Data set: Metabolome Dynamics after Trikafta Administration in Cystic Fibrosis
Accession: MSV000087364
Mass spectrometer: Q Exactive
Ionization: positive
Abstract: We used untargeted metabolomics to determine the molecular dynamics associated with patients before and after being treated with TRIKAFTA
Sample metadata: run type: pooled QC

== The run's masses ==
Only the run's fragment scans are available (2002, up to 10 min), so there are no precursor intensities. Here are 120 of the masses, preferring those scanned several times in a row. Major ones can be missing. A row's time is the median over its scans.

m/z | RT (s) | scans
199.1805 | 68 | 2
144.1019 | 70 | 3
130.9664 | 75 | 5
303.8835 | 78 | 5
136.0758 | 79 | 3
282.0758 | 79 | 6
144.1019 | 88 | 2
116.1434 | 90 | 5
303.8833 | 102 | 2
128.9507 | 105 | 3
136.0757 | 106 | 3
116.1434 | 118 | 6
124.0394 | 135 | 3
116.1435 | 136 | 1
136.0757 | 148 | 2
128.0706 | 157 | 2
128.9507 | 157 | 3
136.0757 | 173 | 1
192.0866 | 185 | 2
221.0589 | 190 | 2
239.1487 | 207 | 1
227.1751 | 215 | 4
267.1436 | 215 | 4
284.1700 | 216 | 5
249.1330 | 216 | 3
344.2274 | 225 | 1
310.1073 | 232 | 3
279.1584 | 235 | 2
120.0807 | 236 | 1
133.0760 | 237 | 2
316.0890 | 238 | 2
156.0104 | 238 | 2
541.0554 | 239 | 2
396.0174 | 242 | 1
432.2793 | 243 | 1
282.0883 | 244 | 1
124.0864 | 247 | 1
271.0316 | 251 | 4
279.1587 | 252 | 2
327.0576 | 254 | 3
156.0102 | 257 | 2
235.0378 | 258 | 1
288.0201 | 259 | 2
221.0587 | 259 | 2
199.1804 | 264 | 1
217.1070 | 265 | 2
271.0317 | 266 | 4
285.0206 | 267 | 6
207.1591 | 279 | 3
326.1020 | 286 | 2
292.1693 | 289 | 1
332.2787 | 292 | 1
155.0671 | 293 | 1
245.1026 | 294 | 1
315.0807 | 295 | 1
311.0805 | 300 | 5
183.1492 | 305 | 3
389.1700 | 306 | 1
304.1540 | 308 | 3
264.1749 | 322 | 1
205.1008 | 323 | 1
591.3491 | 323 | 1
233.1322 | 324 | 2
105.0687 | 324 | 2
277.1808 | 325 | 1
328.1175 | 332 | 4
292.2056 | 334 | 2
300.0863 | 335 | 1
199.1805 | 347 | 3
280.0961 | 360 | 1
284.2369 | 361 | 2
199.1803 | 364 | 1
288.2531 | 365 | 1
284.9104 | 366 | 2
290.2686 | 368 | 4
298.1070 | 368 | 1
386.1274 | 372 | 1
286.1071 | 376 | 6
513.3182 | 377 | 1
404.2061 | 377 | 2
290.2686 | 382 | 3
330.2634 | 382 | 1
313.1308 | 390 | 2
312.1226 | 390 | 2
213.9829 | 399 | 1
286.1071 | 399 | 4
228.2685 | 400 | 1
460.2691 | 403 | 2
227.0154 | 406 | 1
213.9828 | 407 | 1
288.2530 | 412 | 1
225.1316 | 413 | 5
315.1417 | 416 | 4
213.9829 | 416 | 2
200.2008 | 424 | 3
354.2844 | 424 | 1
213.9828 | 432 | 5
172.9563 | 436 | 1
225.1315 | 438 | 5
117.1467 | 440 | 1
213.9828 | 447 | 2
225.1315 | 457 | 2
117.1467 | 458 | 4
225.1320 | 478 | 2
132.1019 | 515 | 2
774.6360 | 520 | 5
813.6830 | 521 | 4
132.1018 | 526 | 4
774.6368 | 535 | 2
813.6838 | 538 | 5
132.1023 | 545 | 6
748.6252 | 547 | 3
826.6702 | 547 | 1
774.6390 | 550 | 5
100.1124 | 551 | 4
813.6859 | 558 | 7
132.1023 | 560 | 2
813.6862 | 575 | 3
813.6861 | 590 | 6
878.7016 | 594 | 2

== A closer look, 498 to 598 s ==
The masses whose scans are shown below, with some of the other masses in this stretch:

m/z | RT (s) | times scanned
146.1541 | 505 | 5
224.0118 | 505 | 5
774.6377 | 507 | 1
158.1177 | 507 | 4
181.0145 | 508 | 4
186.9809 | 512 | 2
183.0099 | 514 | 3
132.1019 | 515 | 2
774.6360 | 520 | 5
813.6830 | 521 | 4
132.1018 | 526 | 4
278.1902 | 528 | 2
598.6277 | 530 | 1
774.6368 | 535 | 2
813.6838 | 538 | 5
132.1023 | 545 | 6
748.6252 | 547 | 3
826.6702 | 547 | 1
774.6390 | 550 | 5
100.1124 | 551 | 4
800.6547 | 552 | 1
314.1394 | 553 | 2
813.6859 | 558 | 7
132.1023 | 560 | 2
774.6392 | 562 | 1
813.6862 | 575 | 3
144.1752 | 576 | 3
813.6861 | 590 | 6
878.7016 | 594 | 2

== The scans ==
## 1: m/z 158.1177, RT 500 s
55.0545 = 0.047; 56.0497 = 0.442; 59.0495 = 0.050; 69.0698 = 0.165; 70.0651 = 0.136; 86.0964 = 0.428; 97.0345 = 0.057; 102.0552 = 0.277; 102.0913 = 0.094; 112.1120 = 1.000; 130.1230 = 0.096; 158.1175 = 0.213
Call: C8H16NO2+; most likely C8H15NO2 as [M+H]+. No structure assigned.
Assigned peaks: 158.1175 precursor; 130.1230 C7H16NO+; 112.1120 C7H14N+; 102.0913 C5H12NO+; 102.0552 C4H8NO2+; 86.0964 C5H12N+; 70.0651 C4H8N+; 69.0698 C5H9+; 59.0495 C3H7O+; 56.0497 C3H6N+; 55.0545 C4H7+
Chance of each structure for C8H15NO2 [M+H]+: 2-(ethenylamino)-4-methylpentanoic acid, C=CNC(CC(C)C)C(=O)O: 13%; 2-methyl-4-(2-methylpropyl)-1,3-oxazolidin-5-one, CC(C)CC1NC(C)OC1=O: 4%; none of these: 83%

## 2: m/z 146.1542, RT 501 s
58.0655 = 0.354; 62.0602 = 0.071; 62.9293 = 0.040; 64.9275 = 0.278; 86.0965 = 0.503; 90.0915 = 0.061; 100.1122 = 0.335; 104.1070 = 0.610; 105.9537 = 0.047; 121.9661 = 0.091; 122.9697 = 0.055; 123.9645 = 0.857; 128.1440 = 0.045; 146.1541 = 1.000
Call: C8H20NO+; most likely C8H19NO as [M+H]+. No structure assigned. Likely class: Organonitrogen compounds.
Assigned peaks: 146.1541 precursor; 128.1440 C8H18N+; 104.1070 C5H14NO+; 100.1122 C6H14N+; 90.0915 C4H12NO+; 86.0965 C5H12N+; 62.0602 C2H8NO+; 58.0655 C3H8N+
Chance of each structure for C8H19NO [M+H]+: CCCC[N+](C)([O-])CCC (in silico): 16%; N-ethyl-N-propylpropan-1-amine oxide, CCC[N+]([O-])(CC)CCC: 7%; none of these: 77%

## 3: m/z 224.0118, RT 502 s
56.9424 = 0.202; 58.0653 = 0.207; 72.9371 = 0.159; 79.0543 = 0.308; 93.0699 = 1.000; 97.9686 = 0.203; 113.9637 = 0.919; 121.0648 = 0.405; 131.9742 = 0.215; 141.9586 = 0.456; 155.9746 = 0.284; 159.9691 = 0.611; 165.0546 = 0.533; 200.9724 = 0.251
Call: Reads as inorganic or metal-containing ion. A better scan would help confirm this.

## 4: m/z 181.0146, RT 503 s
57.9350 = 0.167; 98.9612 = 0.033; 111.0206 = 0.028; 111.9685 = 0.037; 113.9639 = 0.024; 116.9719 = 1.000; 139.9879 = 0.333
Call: Reads as inorganic or metal-containing ion.

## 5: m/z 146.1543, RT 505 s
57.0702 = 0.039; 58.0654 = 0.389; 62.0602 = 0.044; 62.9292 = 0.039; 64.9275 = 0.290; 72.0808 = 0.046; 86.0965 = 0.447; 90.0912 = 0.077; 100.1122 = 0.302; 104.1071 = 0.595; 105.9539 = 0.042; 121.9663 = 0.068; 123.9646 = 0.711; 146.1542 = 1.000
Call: C8H20NO+; most likely C8H19NO as [M+H]+. No structure assigned. Likely class: Organonitrogen compounds.
Assigned peaks: 146.1542 precursor; 104.1071 C5H14NO+; 100.1122 C6H14N+; 90.0912 C4H12NO+; 86.0965 C5H12N+; 72.0808 C4H10N+; 62.0602 C2H8NO+; 58.0654 C3H8N+; 57.0702 C4H9+
Chance of each structure for C8H19NO [M+H]+: CCCC[N+](C)([O-])CCC (in silico): 16%; N-ethyl-N-propylpropan-1-amine oxide, CCC[N+]([O-])(CC)CCC: 7%; none of these: 77%

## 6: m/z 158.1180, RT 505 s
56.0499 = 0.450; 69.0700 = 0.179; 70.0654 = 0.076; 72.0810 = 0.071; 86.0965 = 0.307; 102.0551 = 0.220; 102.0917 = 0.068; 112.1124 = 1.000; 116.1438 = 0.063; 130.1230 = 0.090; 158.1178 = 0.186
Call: C8H16NO2+; most likely C8H15NO2 as [M+H]+. No structure assigned.
Assigned peaks: 158.1178 precursor; 130.1230 C7H16NO+; 112.1124 C7H14N+; 102.0917 C5H12NO+; 102.0551 C4H8NO2+; 86.0965 C5H12N+; 72.0810 C4H10N+; 70.0654 C4H8N+; 69.0700 C5H9+; 56.0499 C3H6N+
Chance of each structure for C8H15NO2 [M+H]+: 2-(ethenylamino)-4-methylpentanoic acid, C=CNC(CC(C)C)C(=O)O: 13%; 2-methyl-4-(2-methylpropyl)-1,3-oxazolidin-5-one, CC(C)CC1NC(C)OC1=O: 4%; none of these: 83%

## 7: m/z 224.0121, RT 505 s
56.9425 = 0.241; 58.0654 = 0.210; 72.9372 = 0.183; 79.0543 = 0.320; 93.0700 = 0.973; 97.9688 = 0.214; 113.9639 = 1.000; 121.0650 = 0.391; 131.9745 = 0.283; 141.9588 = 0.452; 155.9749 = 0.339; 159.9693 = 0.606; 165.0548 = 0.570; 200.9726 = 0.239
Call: Reads as inorganic or metal-containing ion. A better scan would help confirm this.

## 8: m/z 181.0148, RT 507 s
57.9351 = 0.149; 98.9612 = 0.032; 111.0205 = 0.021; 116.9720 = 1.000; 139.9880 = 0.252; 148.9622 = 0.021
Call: Reads as inorganic or metal-containing ion.

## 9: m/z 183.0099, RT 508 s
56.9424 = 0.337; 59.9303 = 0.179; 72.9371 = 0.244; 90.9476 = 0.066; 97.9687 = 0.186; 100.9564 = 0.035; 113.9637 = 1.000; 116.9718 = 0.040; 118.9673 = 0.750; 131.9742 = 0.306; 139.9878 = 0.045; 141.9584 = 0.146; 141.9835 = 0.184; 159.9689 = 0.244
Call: Reads as inorganic or metal-containing ion.

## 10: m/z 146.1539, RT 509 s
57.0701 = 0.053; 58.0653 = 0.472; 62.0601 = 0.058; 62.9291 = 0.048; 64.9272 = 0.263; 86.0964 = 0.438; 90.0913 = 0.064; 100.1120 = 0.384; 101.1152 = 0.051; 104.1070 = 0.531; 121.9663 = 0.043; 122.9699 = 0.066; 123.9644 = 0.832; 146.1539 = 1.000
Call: C8H20NO+; most likely C8H19NO as [M+H]+. No structure assigned. Likely class: Organonitrogen compounds.
Assigned peaks: 146.1539 precursor; 104.1070 C5H14NO+; 100.1120 C6H14N+; 90.0913 C4H12NO+; 86.0964 C5H12N+; 62.0601 C2H8NO+; 58.0653 C3H8N+; 57.0701 C4H9+
Chance of each structure for C8H19NO [M+H]+: CCCC[N+](C)([O-])CCC (in silico): 16%; N-ethyl-N-propylpropan-1-amine oxide, CCC[N+]([O-])(CC)CCC: 7%; none of these: 77%

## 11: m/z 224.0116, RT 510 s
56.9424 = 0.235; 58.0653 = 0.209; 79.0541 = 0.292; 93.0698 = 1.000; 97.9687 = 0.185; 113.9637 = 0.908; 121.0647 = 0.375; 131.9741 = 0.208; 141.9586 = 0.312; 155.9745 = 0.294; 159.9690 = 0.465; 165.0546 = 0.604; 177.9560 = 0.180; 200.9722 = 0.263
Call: Reads as inorganic or metal-containing ion. A better scan would help confirm this.

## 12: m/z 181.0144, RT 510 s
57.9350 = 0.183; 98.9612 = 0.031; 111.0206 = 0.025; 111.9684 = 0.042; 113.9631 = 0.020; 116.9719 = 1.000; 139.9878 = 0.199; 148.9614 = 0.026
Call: Reads as inorganic or metal-containing ion.

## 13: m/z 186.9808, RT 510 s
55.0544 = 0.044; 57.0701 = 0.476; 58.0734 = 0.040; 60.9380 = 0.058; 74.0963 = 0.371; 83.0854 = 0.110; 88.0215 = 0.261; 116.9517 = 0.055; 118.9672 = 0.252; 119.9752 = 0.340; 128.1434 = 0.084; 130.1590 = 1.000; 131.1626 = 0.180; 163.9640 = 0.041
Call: No annotation.

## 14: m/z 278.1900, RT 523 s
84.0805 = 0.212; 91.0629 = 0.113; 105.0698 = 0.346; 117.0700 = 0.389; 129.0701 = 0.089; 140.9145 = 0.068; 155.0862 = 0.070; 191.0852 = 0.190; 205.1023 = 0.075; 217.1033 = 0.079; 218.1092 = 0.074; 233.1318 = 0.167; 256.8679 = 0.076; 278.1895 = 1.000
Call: Composition C20H24N+; not identified further. Likely class: Dibenzocycloheptenes.
Assigned peaks: 278.1895 precursor; 233.1318 C18H17+; 218.1092 C17H14+•; 191.0852 C15H11+; 155.0862 C12H11+; 129.0701 C10H9+; 117.0700 C9H9+; 105.0698 C8H9+; 84.0805 C5H10N+

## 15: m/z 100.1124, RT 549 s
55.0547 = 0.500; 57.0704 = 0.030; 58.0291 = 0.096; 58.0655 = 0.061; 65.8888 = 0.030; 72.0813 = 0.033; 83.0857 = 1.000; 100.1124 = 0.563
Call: Composition C6H14N+; not identified further. Likely class: Organonitrogen compounds. May be an in-source fragment.
Assigned peaks: 100.1124 precursor; 83.0857 C6H11+; 58.0655 C3H8N+; 55.0547 C4H7+

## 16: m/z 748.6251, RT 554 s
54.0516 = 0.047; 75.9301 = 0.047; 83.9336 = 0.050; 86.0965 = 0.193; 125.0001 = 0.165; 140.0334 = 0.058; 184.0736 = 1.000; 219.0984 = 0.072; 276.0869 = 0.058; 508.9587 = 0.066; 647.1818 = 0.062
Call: Lipid PC O-34:0 (C42H86NO7P, [M+H]+); chains and positions are not fixed.
Assigned peaks: 184.0736 C5H15NO4P+; 140.0334 C6H6NO3+; 125.0001 C2H6O4P+; 86.0965 C5H12N+

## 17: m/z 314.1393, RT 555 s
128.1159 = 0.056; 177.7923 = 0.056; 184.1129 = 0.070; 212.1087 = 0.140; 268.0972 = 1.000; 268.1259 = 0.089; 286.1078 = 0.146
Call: Losses from the precursor: C2H4 to 286.1078, C2H6O to 268.0972.

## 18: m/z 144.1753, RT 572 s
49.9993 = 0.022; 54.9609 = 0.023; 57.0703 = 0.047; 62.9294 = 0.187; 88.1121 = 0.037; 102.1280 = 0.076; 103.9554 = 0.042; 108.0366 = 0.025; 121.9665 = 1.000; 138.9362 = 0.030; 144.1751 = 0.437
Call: Best ion formula, uncertain: C9H22N+. Much of the strong signal is not assigned to this ion.

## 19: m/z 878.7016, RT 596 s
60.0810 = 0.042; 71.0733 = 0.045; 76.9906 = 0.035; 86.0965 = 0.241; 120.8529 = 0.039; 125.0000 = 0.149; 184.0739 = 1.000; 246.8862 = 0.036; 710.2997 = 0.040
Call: [M+H]+ of PC O-44:5, C52H96NO7P (rule-based lipid annotation). Only the total of carbons and double bonds is known.
Assigned peaks: 184.0739 C5H15NO4P+; 125.0000 C2H6O4P+; 86.0965 C5H12N+; 60.0810 C3H10N+

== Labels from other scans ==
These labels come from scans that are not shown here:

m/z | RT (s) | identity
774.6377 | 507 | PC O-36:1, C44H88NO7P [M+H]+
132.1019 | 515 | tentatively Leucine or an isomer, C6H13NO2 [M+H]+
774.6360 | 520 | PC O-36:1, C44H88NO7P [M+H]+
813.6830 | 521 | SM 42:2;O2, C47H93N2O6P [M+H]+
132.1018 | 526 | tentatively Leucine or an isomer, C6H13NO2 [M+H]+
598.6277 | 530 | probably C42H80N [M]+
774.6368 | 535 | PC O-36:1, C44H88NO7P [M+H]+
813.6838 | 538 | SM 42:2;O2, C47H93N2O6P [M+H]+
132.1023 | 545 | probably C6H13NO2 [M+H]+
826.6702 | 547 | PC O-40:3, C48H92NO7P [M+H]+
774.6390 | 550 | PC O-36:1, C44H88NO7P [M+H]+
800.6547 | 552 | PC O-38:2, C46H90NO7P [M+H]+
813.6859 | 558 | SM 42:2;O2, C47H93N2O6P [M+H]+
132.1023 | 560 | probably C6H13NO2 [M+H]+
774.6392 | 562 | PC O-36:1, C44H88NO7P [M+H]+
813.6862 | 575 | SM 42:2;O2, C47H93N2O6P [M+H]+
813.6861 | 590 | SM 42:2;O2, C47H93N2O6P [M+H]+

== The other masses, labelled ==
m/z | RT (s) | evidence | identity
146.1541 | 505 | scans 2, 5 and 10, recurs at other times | probably C8H19NO [M+H]+ (perhaps background, or a peak's tail)
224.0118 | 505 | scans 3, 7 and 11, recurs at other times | probably an inorganic or metal-containing ion (perhaps background, or a peak's tail)
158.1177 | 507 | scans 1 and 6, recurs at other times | probably C8H15NO2 [M+H]+ (perhaps background, or a peak's tail)
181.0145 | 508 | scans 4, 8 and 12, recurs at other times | probably an inorganic or metal-containing ion (perhaps background, or a peak's tail)
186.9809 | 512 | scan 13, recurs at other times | unassigned (perhaps background, or a peak's tail)
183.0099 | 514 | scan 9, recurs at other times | probably an inorganic or metal-containing ion (perhaps background, or a peak's tail)
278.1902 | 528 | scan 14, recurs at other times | C20H24N+ (perhaps background, or a peak's tail)
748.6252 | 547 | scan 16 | PC O-34:0, C42H86NO7P [M+H]+
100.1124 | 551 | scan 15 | C6H14N+
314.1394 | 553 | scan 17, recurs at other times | unassigned (perhaps background, or a peak's tail)
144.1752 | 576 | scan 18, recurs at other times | tentatively C9H22N+ (the spectrum may be mixed) (perhaps background, or a peak's tail)
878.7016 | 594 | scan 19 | PC O-44:5, C52H96NO7P [M+H]+